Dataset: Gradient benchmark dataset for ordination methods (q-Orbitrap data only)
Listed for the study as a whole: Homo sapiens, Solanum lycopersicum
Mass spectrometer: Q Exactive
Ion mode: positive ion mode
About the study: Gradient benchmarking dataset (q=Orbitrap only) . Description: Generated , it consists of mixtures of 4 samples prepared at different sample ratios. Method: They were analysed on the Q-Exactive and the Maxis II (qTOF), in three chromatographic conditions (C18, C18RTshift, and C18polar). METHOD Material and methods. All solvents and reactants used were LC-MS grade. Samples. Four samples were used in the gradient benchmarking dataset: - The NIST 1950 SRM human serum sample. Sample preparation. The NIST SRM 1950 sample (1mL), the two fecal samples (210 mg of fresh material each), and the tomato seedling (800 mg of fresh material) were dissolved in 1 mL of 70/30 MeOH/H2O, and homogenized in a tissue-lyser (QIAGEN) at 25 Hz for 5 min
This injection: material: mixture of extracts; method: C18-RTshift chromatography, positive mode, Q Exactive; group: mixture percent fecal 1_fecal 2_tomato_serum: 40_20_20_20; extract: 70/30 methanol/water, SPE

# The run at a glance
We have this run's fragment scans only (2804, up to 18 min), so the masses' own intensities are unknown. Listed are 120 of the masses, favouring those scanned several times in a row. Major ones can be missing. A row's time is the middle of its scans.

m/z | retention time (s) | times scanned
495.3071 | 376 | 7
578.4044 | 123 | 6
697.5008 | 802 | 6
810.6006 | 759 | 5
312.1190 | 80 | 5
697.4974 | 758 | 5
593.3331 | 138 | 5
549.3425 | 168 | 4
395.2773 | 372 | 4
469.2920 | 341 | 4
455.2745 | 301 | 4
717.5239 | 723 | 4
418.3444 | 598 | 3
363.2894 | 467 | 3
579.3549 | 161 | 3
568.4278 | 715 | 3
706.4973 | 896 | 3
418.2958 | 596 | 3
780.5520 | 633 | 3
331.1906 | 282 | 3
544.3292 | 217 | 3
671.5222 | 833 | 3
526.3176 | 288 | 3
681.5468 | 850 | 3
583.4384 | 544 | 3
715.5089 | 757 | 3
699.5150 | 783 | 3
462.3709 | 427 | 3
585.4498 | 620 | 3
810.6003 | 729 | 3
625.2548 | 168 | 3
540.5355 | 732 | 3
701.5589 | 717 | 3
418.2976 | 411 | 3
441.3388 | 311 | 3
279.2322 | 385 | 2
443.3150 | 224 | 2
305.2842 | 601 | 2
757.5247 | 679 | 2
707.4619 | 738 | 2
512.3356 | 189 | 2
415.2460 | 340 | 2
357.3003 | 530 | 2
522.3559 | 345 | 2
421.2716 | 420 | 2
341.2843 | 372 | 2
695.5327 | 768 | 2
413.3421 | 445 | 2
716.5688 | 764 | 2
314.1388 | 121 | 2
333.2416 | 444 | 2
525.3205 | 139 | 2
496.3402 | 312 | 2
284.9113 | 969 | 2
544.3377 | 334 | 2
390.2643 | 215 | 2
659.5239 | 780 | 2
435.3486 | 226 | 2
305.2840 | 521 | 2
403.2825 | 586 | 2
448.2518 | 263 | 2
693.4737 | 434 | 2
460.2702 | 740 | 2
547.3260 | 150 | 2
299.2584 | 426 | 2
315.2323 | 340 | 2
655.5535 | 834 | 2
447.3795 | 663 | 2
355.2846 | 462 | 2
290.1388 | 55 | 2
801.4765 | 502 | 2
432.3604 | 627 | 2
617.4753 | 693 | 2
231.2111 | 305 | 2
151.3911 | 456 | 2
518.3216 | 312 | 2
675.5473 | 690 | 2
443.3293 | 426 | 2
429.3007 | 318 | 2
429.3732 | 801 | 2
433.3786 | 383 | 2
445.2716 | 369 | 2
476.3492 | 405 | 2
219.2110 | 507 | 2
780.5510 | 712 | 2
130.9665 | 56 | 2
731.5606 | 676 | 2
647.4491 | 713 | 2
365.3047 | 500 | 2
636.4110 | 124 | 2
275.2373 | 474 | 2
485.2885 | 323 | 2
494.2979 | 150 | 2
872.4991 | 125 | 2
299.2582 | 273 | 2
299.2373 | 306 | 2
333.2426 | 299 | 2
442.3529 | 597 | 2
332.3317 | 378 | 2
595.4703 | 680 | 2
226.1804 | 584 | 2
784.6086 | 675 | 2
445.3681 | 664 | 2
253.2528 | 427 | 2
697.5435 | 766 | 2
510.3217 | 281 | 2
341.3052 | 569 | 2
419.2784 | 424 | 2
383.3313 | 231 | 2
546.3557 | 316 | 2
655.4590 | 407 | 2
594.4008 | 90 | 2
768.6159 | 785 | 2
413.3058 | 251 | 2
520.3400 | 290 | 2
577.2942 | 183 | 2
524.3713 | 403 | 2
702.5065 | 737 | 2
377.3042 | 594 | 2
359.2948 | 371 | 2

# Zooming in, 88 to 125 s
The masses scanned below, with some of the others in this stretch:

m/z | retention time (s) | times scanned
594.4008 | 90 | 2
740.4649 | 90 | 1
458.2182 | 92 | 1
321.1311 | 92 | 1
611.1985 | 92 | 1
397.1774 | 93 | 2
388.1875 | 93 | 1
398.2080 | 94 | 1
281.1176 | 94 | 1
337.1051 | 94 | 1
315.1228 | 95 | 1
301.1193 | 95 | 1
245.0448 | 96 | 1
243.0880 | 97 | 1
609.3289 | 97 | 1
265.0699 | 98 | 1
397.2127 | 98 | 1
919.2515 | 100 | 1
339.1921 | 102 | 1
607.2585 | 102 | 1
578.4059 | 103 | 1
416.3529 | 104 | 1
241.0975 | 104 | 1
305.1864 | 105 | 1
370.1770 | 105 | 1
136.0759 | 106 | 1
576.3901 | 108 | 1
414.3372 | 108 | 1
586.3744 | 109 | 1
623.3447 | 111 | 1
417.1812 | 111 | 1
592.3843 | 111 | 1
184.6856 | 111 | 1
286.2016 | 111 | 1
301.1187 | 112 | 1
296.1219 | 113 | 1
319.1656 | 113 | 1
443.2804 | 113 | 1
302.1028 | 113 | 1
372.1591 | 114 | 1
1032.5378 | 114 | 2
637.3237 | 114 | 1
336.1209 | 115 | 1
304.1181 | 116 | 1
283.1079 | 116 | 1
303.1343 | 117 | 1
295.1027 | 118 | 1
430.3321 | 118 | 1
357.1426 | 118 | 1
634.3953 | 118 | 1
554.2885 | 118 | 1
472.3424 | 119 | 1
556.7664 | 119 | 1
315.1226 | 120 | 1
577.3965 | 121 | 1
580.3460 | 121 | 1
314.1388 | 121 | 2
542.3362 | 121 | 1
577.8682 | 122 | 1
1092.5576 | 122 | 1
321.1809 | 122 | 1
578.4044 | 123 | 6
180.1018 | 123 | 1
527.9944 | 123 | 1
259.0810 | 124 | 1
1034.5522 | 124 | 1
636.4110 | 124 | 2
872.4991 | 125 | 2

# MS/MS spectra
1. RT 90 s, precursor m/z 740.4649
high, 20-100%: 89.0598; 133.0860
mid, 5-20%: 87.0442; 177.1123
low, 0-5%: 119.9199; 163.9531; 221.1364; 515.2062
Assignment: [M+NH4]+ of C32H66O17; best candidate, uncertain: HO-PEG16-OH, OCCOCCOCCOCCOCCOCCOCCOCCOCCOCCOCCOCCOCCOCCOCCOCCO.
Peak assignments:
  177.1123: C8H17O4+
  89.0598: C4H9O2+
  87.0442: C4H7O2+
Candidates for C32H66O17 [M+NH4]+, with the chance of each:
  HO-PEG16-OH, OCCOCCOCCOCCOCCOCCOCCOCCOCCOCCOCCOCCOCCOCCOCCOCCO, p=65%
  not listed, p=35%

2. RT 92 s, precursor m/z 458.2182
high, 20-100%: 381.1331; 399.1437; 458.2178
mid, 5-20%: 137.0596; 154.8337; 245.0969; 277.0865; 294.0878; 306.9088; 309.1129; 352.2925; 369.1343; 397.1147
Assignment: Ion C25H32NO7+, likely [M]+ of C25H32NO7; structure open.
Peak assignments:
  458.2178: C25H32NO7+ precursor
  399.1437: C22H23O7+ (loss of C3H9N)
  381.1331: C22H21O6+
  369.1343: C21H21O6+ (loss of C4H11NO)
  309.1129: C19H17O4+
  245.0969: C18H13O+
  137.0596: C8H9O2+
Candidates for C25H32NO7 [M]+, with the chance of each:
  COc1cc(C2Oc3c(OC)cc(C=CC(=O)OCC[N+](C)(C)C)cc3C2CO)ccc1O (in silico), p=11%
  not listed, p=89%

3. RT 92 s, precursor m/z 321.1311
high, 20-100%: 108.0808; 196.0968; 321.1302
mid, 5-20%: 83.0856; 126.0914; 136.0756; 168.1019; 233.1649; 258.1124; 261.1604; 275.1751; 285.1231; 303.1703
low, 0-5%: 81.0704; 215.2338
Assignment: Low-mass fragments fit 136.0756 C8H10NO+, 126.0914 C7H12NO+, 108.0808 C7H10N+, 83.0856 C6H11+. Formula: undetermined. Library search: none.

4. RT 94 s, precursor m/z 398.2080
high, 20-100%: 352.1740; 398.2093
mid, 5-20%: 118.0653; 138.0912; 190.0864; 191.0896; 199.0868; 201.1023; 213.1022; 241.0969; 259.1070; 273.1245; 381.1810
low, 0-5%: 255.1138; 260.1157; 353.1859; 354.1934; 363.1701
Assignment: Ion C22H28N3O4+, likely [M+H]+ of C22H27N3O4; structure open.
Peak assignments:
  398.2093: C22H28N3O4+ precursor
  381.1810: C22H25N2O4+ (loss of NH3)
  363.1701: C22H23N2O3+ (loss of H2O + NH3)
  354.1934: C21H26N2O3+•
  353.1859: C21H25N2O3+ (loss of CH3NO)
  273.1245: C15H17N2O3+
  260.1157: C14H16N2O3+•
  259.1070: C14H15N2O3+
  255.1138: C15H15N2O2+
  241.0969: C14H13N2O2+
  213.1022: C13H13N2O+
  201.1023: C12H13N2O+
  199.0868: C12H11N2O+
  190.0864: C11H12NO2+
  138.0912: C8H12NO+
  118.0653: C8H8N+

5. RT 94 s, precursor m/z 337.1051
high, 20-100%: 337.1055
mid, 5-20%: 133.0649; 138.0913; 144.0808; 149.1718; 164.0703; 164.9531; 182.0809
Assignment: The ion is C18H18NaO5+. Another ion of the same compound would help confirm this.

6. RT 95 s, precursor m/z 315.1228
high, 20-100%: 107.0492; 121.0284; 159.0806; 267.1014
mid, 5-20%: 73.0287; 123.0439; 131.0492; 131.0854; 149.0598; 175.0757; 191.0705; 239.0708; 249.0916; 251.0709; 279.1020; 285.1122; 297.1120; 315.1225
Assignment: [M+H]+ of C18H18O5; a weak lead is O=C(c1ccc(O)cc1)C1COC(c2ccc(O)cc2)C1CO or something close to it.
Peak assignments:
  315.1225: C18H19O5+ precursor
  297.1120: C18H17O4+ (loss of H2O)
  285.1122: C17H17O4+ (loss of CH2O)
  279.1020: C18H15O3+ (loss of 2 H2O)
  267.1014: C17H15O3+ (loss of CH4O2)
  251.0709: C16H11O3+
  249.0916: C17H13O2+
  239.0708: C15H11O3+ (loss of C3H8O2)
  191.0705: C11H11O3+
  175.0757: C11H11O2+
  159.0806: C11H11O+
  149.0598: C9H9O2+
  131.0854: C10H11+
  131.0492: C9H7O+
  123.0439: C7H7O2+
  121.0284: C7H5O2+
  107.0492: C7H7O+
  73.0287: C3H5O2+
Candidates for C18H18O5 [M+H]+, with the chance of each:
  O=C(c1ccc(O)cc1)C1COC(c2ccc(O)cc2)C1CO, p=47%
  not listed, p=53%

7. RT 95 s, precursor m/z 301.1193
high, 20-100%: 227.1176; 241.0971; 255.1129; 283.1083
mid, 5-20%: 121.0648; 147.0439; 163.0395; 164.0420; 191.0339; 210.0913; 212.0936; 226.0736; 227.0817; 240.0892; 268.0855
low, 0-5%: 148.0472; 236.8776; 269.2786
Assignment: Ion C16H17N2O4+, likely [M+H]+ of C16H16N2O4; structure open.
Peak assignments:
  283.1083: C16H15N2O3+ (loss of H2O)
  255.1129: C15H15N2O2+ (loss of CH2O2)
  241.0971: C14H13N2O2+ (loss of C2H4O2)
  240.0892: C14H12N2O2+•
  227.1176: C14H15N2O+ (loss of C2H2O3)
  227.0817: C13H11N2O2+ (loss of C3H6O2)
  210.0913: C14H12NO+ (loss of C2H5NO3)
  191.0339: C10H7O4+
  163.0395: C9H7O3+
  147.0439: C9H7O2+
  121.0648: C8H9O+
Candidates for C16H16N2O4 [M+H]+, with the chance of each:
  C=CC1=C(C)C(=CC2=C(C)C(=CCC(=O)O)C(=O)N2)NC1=O (in silico), p=5%
  C=CC1=C(C)C(=O)NC1=CC1=C(C)C(=CCC(=O)O)C(=O)N1 (in silico), p=5%
  not listed, p=90%

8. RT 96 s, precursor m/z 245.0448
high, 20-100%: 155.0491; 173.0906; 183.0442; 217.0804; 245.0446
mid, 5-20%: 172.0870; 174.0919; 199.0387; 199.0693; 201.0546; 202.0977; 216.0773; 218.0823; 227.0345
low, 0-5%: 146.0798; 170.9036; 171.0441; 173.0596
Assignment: The ion is C13H9O5+. A better scan would help confirm this.

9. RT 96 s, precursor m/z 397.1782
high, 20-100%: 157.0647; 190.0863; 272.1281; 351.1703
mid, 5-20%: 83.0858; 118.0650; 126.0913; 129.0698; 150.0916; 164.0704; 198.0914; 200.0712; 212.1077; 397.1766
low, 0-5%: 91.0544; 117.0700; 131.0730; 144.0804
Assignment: [M+H]+ of C22H24N2O5; probably Benazeprilat, O=C(O)CN1C(=O)C(NC(CCc2ccccc2)C(=O)O)CCc2ccccc21 or a near isomer.
Peak assignments:
  397.1766: C22H25N2O5+ precursor
  351.1703: C21H23N2O3+ (loss of CH2O2)
  272.1281: C16H18NO3+
  212.1077: C14H14NO+
  200.0712: C12H10NO2+
  198.0914: C13H12NO+
  190.0863: C11H12NO2+
  164.0704: C9H10NO2+
  157.0647: C11H9O+
  150.0916: C9H12NO+
  144.0804: C10H10N+
  129.0698: C10H9+
  126.0913: C7H12NO+
  118.0650: C8H8N+
  117.0700: C9H9+
  91.0544: C7H7+
  83.0858: C6H11+

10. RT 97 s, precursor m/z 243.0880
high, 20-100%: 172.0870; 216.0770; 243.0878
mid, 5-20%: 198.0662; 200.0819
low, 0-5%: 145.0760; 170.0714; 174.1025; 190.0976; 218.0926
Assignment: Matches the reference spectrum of lumichrome. Formula C12H10N4O2, ion [M+H]+, structure Cc1cc2nc3[nH]c(=O)[nH]c(=O)c3nc2cc1C.
Peak assignments:
  243.0878: C12H11N4O2+ precursor
  216.0770: C11H10N3O2+ (loss of HCN)
  200.0819: C11H10N3O+ (loss of HNCO)
  198.0662: C11H8N3O+ (loss of CH3NO)
  172.0870: C10H10N3+ (loss of C2HNO2)
  170.0714: C10H8N3+ (loss of C2H3NO2)
  145.0760: C9H9N2+ (loss of C3H2N2O2)

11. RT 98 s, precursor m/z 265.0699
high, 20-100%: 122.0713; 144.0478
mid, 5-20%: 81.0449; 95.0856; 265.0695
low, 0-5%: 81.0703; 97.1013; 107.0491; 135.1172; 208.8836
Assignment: Appears at about the same time as scan 10, and the two masses fit one molecule, C12H10N4O2, as [M+H]+ there and [M+Na]+ here. Likely lumichrome, Cc1cc2nc3[nH]c(=O)[nH]c(=O)c3nc2cc1C (C12H10N4O2, [M+Na]+). Another ion of the same compound would help confirm this.
Peak assignments:
  265.0695: C12H10N4NaO2+ precursor
  122.0713: C6H8N3+
  81.0449: C4H5N2+

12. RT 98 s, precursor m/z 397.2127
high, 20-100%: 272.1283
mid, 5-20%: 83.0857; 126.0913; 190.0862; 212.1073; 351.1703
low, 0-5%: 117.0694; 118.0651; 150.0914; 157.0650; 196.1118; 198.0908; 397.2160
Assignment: Tentative composition C23H29N2O4+.
Peak assignments:
  397.2160: C23H29N2O4+ precursor
  351.1703: C21H23N2O3+ (loss of C2H6O)
  272.1283: C16H18NO3+
  212.1073: C14H14NO+
  190.0862: C11H12NO2+
  157.0650: C11H9O+
  150.0914: C9H12NO+
  126.0913: C7H12NO+
  83.0857: C6H11+

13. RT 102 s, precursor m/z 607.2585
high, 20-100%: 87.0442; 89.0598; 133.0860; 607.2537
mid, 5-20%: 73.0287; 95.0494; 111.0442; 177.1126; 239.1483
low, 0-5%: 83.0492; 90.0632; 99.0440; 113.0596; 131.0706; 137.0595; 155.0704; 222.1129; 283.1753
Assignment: Low-mass fragments fit 111.0442 C6H7O2+, 95.0494 C6H7O+, 89.0598 C4H9O2+, 87.0442 C4H7O2+, 73.0287 C3H5O2+. Tentative formulas, best first: C27H43O15+, score 0.40; C25H44NaO15+, score 0.23. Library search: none.

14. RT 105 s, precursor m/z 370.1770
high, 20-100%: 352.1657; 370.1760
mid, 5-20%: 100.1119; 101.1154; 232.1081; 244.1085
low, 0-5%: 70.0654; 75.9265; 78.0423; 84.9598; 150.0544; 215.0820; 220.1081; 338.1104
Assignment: Ion C20H24N3O4+, likely [M+H]+ of C20H23N3O4; structure open.
Peak assignments:
  370.1760: C20H24N3O4+ precursor
  352.1657: C20H22N3O3+ (loss of H2O)
  244.1085: C13H14N3O2+
  232.1081: C12H14N3O2+
  220.1081: C11H14N3O2+
  215.0820: C12H11N2O2+
  150.0544: C8H8NO2+
  100.1119: C6H14N+
  70.0654: C4H8N+

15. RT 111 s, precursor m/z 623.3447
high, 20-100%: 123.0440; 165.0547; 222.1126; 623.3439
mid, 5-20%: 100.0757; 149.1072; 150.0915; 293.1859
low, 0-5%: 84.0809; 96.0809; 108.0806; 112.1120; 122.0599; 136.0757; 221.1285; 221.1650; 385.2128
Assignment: Low-mass fragments fit 150.0915 C9H12NO+, 149.1072 C9H13N2+, 123.0440 C7H7O2+, 100.0757 C5H10NO+. Tentative formulas, best first: C34H47N4O7+, score 0.44. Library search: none.

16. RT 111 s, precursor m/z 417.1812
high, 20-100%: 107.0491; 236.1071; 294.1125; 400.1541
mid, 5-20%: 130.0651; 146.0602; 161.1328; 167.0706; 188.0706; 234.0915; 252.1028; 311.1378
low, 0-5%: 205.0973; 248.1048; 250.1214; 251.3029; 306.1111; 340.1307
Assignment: Ion C25H25N2O4+, likely [M+H]+ of C25H24N2O4; structure open.
Peak assignments:
  400.1541: C25H22NO4+ (loss of NH3)
  294.1125: C18H16NO3+
  252.1028: C16H14NO2+
  236.1071: C16H14NO+
  234.0915: C16H12NO+
  188.0706: C11H10NO2+
  167.0706: C9H11O3+
  161.1328: C12H17+
  146.0602: C9H8NO+
  130.0651: C9H8N+
  107.0491: C7H7O+

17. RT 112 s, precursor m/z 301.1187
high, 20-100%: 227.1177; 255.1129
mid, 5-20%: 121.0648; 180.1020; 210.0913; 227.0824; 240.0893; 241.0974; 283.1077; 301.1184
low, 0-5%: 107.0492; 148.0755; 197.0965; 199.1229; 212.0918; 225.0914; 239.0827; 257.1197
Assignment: Ion C16H17N2O4+, likely [M+H]+ of C16H16N2O4; structure open. A better scan would help confirm this.
Peak assignments:
  301.1184: C16H17N2O4+ precursor
  283.1077: C16H15N2O3+ (loss of H2O)
  255.1129: C15H15N2O2+ (loss of CH2O2)
  241.0974: C14H13N2O2+ (loss of C2H4O2)
  240.0893: C14H12N2O2+•
  227.1177: C14H15N2O+ (loss of C2H2O3)
  227.0824: C13H11N2O2+ (loss of C3H6O2)
  210.0913: C14H12NO+ (loss of C2H5NO3)
  199.1229: C13H15N2+
  180.1020: C10H14NO2+
  148.0755: C9H10NO+
  121.0648: C8H9O+
  107.0492: C7H7O+

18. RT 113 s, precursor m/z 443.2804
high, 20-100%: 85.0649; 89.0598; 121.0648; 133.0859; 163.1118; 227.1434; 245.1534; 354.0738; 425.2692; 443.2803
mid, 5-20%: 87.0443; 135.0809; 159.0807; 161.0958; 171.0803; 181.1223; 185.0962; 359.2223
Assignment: Tentative composition C27H39O5+.
Peak assignments:
  443.2803: C27H39O5+ precursor
  425.2692: C27H37O4+ (loss of H2O)
  359.2223: C22H31O4+ (loss of C5H8O)
  245.1534: C16H21O2+
  227.1434: C16H19O+
  185.0962: C13H13O+
  181.1223: C11H17O2+
  171.0803: C12H11O+
  163.1118: C11H15O+
  161.0958: C11H13O+
  159.0807: C11H11O+
  135.0809: C9H11O+
  121.0648: C8H9O+
  87.0443: C4H7O2+
  85.0649: C5H9O+

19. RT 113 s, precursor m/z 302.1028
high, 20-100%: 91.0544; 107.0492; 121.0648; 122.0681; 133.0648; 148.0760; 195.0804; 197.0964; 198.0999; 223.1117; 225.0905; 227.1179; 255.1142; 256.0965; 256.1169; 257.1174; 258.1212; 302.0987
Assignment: Precursor loses CH2O2 to 256.0965. Low-mass fragments fit 121.0648 C8H9O+, 107.0492 C7H7O+, 91.0544 C7H7+. Formula: undetermined. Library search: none.

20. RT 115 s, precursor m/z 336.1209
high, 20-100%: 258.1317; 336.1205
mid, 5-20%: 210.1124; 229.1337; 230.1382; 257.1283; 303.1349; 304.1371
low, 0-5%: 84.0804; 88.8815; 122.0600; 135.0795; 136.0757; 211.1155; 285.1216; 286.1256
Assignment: The ion is C18H19NNaO4+. Another ion of the same compound would help confirm this.

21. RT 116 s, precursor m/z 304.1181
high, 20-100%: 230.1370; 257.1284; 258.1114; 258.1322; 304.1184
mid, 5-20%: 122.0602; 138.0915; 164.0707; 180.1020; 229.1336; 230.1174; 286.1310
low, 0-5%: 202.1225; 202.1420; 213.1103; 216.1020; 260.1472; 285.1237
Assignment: Precursor loses CH2O2 to 258.1114, C2H2O3 to 230.1174. Low-mass fragments fit 138.0915 C8H12NO+, 122.0602 C7H8NO+. Formula: undetermined. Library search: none.

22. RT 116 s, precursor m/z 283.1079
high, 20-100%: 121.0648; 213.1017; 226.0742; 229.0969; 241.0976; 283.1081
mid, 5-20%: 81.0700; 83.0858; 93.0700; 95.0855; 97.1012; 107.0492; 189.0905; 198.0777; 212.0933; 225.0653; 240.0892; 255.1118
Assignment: Ion C16H15N2O3+, likely [M+H]+ of C16H14N2O3; structure open.
Peak assignments:
  283.1081: C16H15N2O3+ precursor
  241.0976: C14H13N2O2+ (loss of C2H2O)
  240.0892: C14H12N2O2+•
  229.0969: C13H13N2O2+ (loss of C3H2O)
  226.0742: C13H10N2O2+•
  225.0653: C13H9N2O2+ (loss of C3H6O)
  213.1017: C13H13N2O+ (loss of C3H2O2)
  189.0905: C12H13O2+ (loss of C4H2N2O)
  121.0648: C8H9O+
  107.0492: C7H7O+
  93.0700: C7H9+
  81.0700: C6H9+

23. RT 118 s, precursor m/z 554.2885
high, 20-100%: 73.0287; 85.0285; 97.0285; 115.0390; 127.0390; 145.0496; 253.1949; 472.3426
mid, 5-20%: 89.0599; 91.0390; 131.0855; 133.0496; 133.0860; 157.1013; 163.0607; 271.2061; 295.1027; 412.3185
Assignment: Low-mass fragments fit 157.1013 C12H13+, 145.0496 C6H9O4+, 133.0496 C5H9O4+, 131.0855 C10H11+, 127.0390 C6H7O3+, 115.0390 C5H7O3+, 97.0285 C5H5O2+, 91.0390 C3H7O3+, 89.0599 C4H9O2+, 85.0285 C4H5O2+, 73.0287 C3H5O2+. Formula: undetermined. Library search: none.

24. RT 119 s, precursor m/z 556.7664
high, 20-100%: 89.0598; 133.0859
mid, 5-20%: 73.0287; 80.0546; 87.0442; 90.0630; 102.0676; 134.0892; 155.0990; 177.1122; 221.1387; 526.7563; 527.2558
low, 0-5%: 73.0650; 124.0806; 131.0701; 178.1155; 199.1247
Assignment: Precursor loses CH2O to 526.7563. Low-mass fragments fit 89.0598 C4H9O2+, 87.0442 C4H7O2+, 73.0287 C3H5O2+. Formula: undetermined. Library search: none.

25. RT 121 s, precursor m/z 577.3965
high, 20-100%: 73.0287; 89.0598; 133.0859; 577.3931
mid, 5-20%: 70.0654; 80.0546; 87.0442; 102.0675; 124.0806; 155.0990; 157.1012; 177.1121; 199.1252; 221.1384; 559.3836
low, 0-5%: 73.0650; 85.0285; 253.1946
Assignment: Tentative formulas, best first: C30H57O10+, score 0.60. The first would be C30H56O10 as [M+H]+. Assuming C30H57O10+: fragment formulas: 559.3836 C30H55O9+, 253.1946 C19H25+, 221.1384 C10H21O5+, 177.1121 C8H17O4+, 157.1012 C12H13+, 89.0598 C4H9O2+, 87.0442 C4H7O2+, 85.0285 C4H5O2+, 73.0650 C4H9O+, 73.0287 C3H5O2+. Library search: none.

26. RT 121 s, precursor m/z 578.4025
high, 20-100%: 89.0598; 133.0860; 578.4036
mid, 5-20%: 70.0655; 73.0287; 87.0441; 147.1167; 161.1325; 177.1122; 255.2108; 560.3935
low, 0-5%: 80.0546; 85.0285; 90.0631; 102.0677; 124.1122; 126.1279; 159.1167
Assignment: Low-mass fragments fit 161.1325 C12H17+, 159.1167 C12H15+, 147.1167 C11H15+, 126.1279 C8H16N+, 124.1122 C8H14N+, 89.0598 C4H9O2+, 87.0441 C4H7O2+, 85.0285 C4H5O2+, 73.0287 C3H5O2+, 70.0655 C4H8N+. Tentative formulas, best first: C31H57NNaO7+, score 0.45. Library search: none.

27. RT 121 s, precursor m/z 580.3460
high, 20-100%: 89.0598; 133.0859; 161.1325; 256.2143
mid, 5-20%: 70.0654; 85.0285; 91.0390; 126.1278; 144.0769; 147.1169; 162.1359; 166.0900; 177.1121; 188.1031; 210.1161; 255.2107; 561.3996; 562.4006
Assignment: Low-mass fragments fit 161.1325 C12H17+, 147.1169 C11H15+, 144.0769 C5H10N3O2+, 126.1278 C8H16N+, 91.0390 C3H7O3+, 89.0598 C4H9O2+, 85.0285 C4H5O2+, 70.0654 C4H8N+. Formula: undetermined. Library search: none.

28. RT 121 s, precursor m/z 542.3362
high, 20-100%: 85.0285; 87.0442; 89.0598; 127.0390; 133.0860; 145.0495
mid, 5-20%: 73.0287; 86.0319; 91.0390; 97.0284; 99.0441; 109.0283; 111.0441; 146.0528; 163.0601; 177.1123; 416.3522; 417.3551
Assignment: Low-mass fragments fit 163.0601 C6H11O5+, 145.0495 C6H9O4+, 127.0390 C6H7O3+, 111.0441 C6H7O2+, 109.0283 C6H5O2+, 99.0441 C5H7O2+, 97.0284 C5H5O2+, 91.0390 C3H7O3+, 89.0598 C4H9O2+, 87.0442 C4H7O2+, 85.0285 C4H5O2+, 73.0287 C3H5O2+. Formula: undetermined. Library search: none.

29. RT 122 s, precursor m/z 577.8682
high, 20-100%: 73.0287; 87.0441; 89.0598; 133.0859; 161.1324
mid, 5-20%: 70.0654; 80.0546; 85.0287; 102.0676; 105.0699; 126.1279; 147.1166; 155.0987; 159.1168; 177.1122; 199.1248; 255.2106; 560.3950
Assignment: Low-mass fragments fit 161.1324 C12H17+, 159.1168 C12H15+, 147.1166 C11H15+, 126.1279 C8H16N+, 105.0699 C8H9+, 89.0598 C4H9O2+, 87.0441 C4H7O2+, 85.0287 C4H5O2+, 73.0287 C3H5O2+, 70.0654 C4H8N+. Formula: undetermined. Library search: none.

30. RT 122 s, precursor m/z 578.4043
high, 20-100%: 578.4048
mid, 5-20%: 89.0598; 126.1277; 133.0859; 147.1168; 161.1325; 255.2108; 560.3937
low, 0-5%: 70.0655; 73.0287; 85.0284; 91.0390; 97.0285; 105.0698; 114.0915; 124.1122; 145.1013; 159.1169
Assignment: [M+H]+ of C33H55NO7; a weak lead is CC1CCC2(NC1)OC1CC3C4CCC5CC(OC6OC(CO)C(O)C(O)C6O)CCC5(C)C4CCC3(C)C1C2C or something close to it. A better scan would help confirm this.
Peak assignments:
  578.4048: C33H56NO7+ precursor
  560.3937: C33H54NO6+ (loss of H2O)
  255.2108: C19H27+
  161.1325: C12H17+
  159.1169: C12H15+
  147.1168: C11H15+
  145.1013: C11H13+
  126.1277: C8H16N+
  124.1122: C8H14N+
  114.0915: C6H12NO+
  105.0698: C8H9+
  97.0285: C5H5O2+
  91.0390: C3H7O3+
  85.0284: C4H5O2+
  73.0287: C3H5O2+
  70.0655: C4H8N+

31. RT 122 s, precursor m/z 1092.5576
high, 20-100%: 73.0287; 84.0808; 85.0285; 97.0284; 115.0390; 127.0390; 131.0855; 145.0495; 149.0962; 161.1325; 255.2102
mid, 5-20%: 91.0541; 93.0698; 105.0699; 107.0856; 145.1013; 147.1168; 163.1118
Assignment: Tentative composition C52H86NO23+.
Peak assignments:
  255.2102: C19H27+
  163.1118: C11H15O+
  161.1325: C12H17+
  149.0962: C10H13O+
  147.1168: C11H15+
  145.1013: C11H13+
  145.0495: C6H9O4+
  131.0855: C10H11+
  127.0390: C6H7O3+
  115.0390: C5H7O3+
  107.0856: C8H11+
  105.0699: C8H9+
  97.0284: C5H5O2+
  93.0698: C7H9+
  91.0541: C7H7+
  85.0285: C4H5O2+
  84.0808: C5H10N+
  73.0287: C3H5O2+
Candidates for C52H85NO23 [M+H]+, with the chance of each:
  CC(=O)OC1CC(C)CNC12OC1CC3C4CCC5CC(OC6OC(CO)C(OC7OC(CO)C(O)C(OC8OCC(O)C(O)C8O)C7OC7OC(CO)C(O)C(O)C7O)C(O)C6O)CCC5(C)C4CCC3(C)C1C2C, p=30%
  not listed, p=70%

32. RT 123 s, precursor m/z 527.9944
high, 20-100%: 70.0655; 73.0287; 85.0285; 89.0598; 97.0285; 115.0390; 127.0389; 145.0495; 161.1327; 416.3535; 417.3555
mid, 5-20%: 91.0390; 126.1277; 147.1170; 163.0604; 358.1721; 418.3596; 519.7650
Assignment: Low-mass fragments fit 163.0604 C6H11O5+, 161.1327 C12H17+, 147.1170 C11H15+, 145.0495 C6H9O4+, 127.0389 C6H7O3+, 126.1277 C8H16N+, 115.0390 C5H7O3+, 97.0285 C5H5O2+, 91.0390 C3H7O3+, 89.0598 C4H9O2+, 85.0285 C4H5O2+, 73.0287 C3H5O2+, 70.0655 C4H8N+. Formula: undetermined. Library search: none.

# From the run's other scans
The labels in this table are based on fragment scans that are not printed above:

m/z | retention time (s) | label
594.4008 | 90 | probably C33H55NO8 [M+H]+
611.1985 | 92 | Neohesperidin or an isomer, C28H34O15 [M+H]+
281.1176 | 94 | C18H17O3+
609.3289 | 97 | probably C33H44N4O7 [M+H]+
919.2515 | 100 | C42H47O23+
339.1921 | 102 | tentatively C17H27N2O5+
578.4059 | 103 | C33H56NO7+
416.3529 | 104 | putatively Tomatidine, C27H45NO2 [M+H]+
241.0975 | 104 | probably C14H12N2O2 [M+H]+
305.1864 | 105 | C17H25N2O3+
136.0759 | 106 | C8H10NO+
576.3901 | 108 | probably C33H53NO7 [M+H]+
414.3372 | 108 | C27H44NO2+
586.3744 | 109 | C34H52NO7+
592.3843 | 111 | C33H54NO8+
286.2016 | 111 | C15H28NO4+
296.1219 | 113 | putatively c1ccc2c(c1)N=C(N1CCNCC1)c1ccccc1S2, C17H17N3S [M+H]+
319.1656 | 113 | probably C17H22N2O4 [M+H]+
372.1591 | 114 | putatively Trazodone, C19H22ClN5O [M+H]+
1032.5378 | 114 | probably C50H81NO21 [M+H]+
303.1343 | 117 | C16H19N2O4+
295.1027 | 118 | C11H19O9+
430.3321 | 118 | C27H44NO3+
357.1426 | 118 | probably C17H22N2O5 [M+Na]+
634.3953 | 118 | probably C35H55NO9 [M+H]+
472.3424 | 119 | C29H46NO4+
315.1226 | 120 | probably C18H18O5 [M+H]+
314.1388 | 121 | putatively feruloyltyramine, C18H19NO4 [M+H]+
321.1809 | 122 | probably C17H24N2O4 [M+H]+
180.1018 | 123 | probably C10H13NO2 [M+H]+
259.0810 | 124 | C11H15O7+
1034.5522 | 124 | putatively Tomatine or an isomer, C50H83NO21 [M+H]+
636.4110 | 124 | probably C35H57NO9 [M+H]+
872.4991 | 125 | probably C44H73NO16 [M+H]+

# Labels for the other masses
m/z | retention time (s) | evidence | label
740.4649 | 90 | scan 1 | tentatively HO-PEG16-OH, C32H66O17 [M+NH4]+, usually a lab contaminant
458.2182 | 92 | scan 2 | probably C25H32NO7 [M]+
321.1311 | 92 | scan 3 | unlabelled
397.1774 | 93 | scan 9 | likely Benazeprilat or an isomer, C22H24N2O5 [M+H]+
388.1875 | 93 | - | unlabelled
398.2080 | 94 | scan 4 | probably C22H27N3O4 [M+H]+
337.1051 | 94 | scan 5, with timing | probably [M+Na]+ of the molecule that gives 315.1228 (tentatively O=C(c1ccc(O)cc1)C1COC(c2ccc(O)cc2)C1CO or an isomer)
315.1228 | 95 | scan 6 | tentatively O=C(c1ccc(O)cc1)C1COC(c2ccc(O)cc2)C1CO or an isomer, C18H18O5 [M+H]+
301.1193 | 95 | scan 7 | probably C16H16N2O4 [M+H]+
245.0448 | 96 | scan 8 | probably C13H9O5+
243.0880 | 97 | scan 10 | putatively lumichrome, C12H10N4O2 [M+H]+
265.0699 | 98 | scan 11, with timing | probably [M+Na]+ of the molecule that gives 243.0880 (putatively lumichrome)
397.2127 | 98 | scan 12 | tentatively C23H29N2O4+
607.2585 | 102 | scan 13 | unlabelled
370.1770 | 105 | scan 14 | probably C20H23N3O4 [M+H]+
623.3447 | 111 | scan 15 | unlabelled
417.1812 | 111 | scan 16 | probably C25H24N2O4 [M+H]+
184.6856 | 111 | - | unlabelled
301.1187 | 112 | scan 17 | probably C16H16N2O4 [M+H]+
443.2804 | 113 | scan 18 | tentatively C27H39O5+
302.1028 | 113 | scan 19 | unlabelled
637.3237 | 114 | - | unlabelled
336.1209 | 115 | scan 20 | probably C18H19NNaO4+
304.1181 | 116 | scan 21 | unlabelled
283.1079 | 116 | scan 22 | probably C16H14N2O3 [M+H]+
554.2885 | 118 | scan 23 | unlabelled
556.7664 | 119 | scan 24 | unlabelled
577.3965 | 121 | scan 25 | unlabelled
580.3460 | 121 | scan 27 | unlabelled
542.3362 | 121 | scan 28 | unlabelled
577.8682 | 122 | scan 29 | unlabelled
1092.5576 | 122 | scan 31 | tentatively C52H86NO23+
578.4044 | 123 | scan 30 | tentatively CC1CCC2(NC1)OC1CC3C4CCC5CC(OC6OC(CO)C(O)C(O)C6O)CCC5(C)C4CCC3(C)C1C2C or an isomer, C33H55NO7 [M+H]+
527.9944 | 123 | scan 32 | unlabelled

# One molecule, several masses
- At 95 s, 2 masses probably come from one molecule, tentatively O=C(c1ccc(O)cc1)C1COC(c2ccc(O)cc2)C1CO or an isomer (C18H18O5): 315.1228 [M+H]+ and 337.1051 [M+Na]+.
- At 97 s, 2 masses probably come from one molecule, putatively lumichrome (C12H10N4O2): 243.0880 [M+H]+ and 265.0699 [M+Na]+.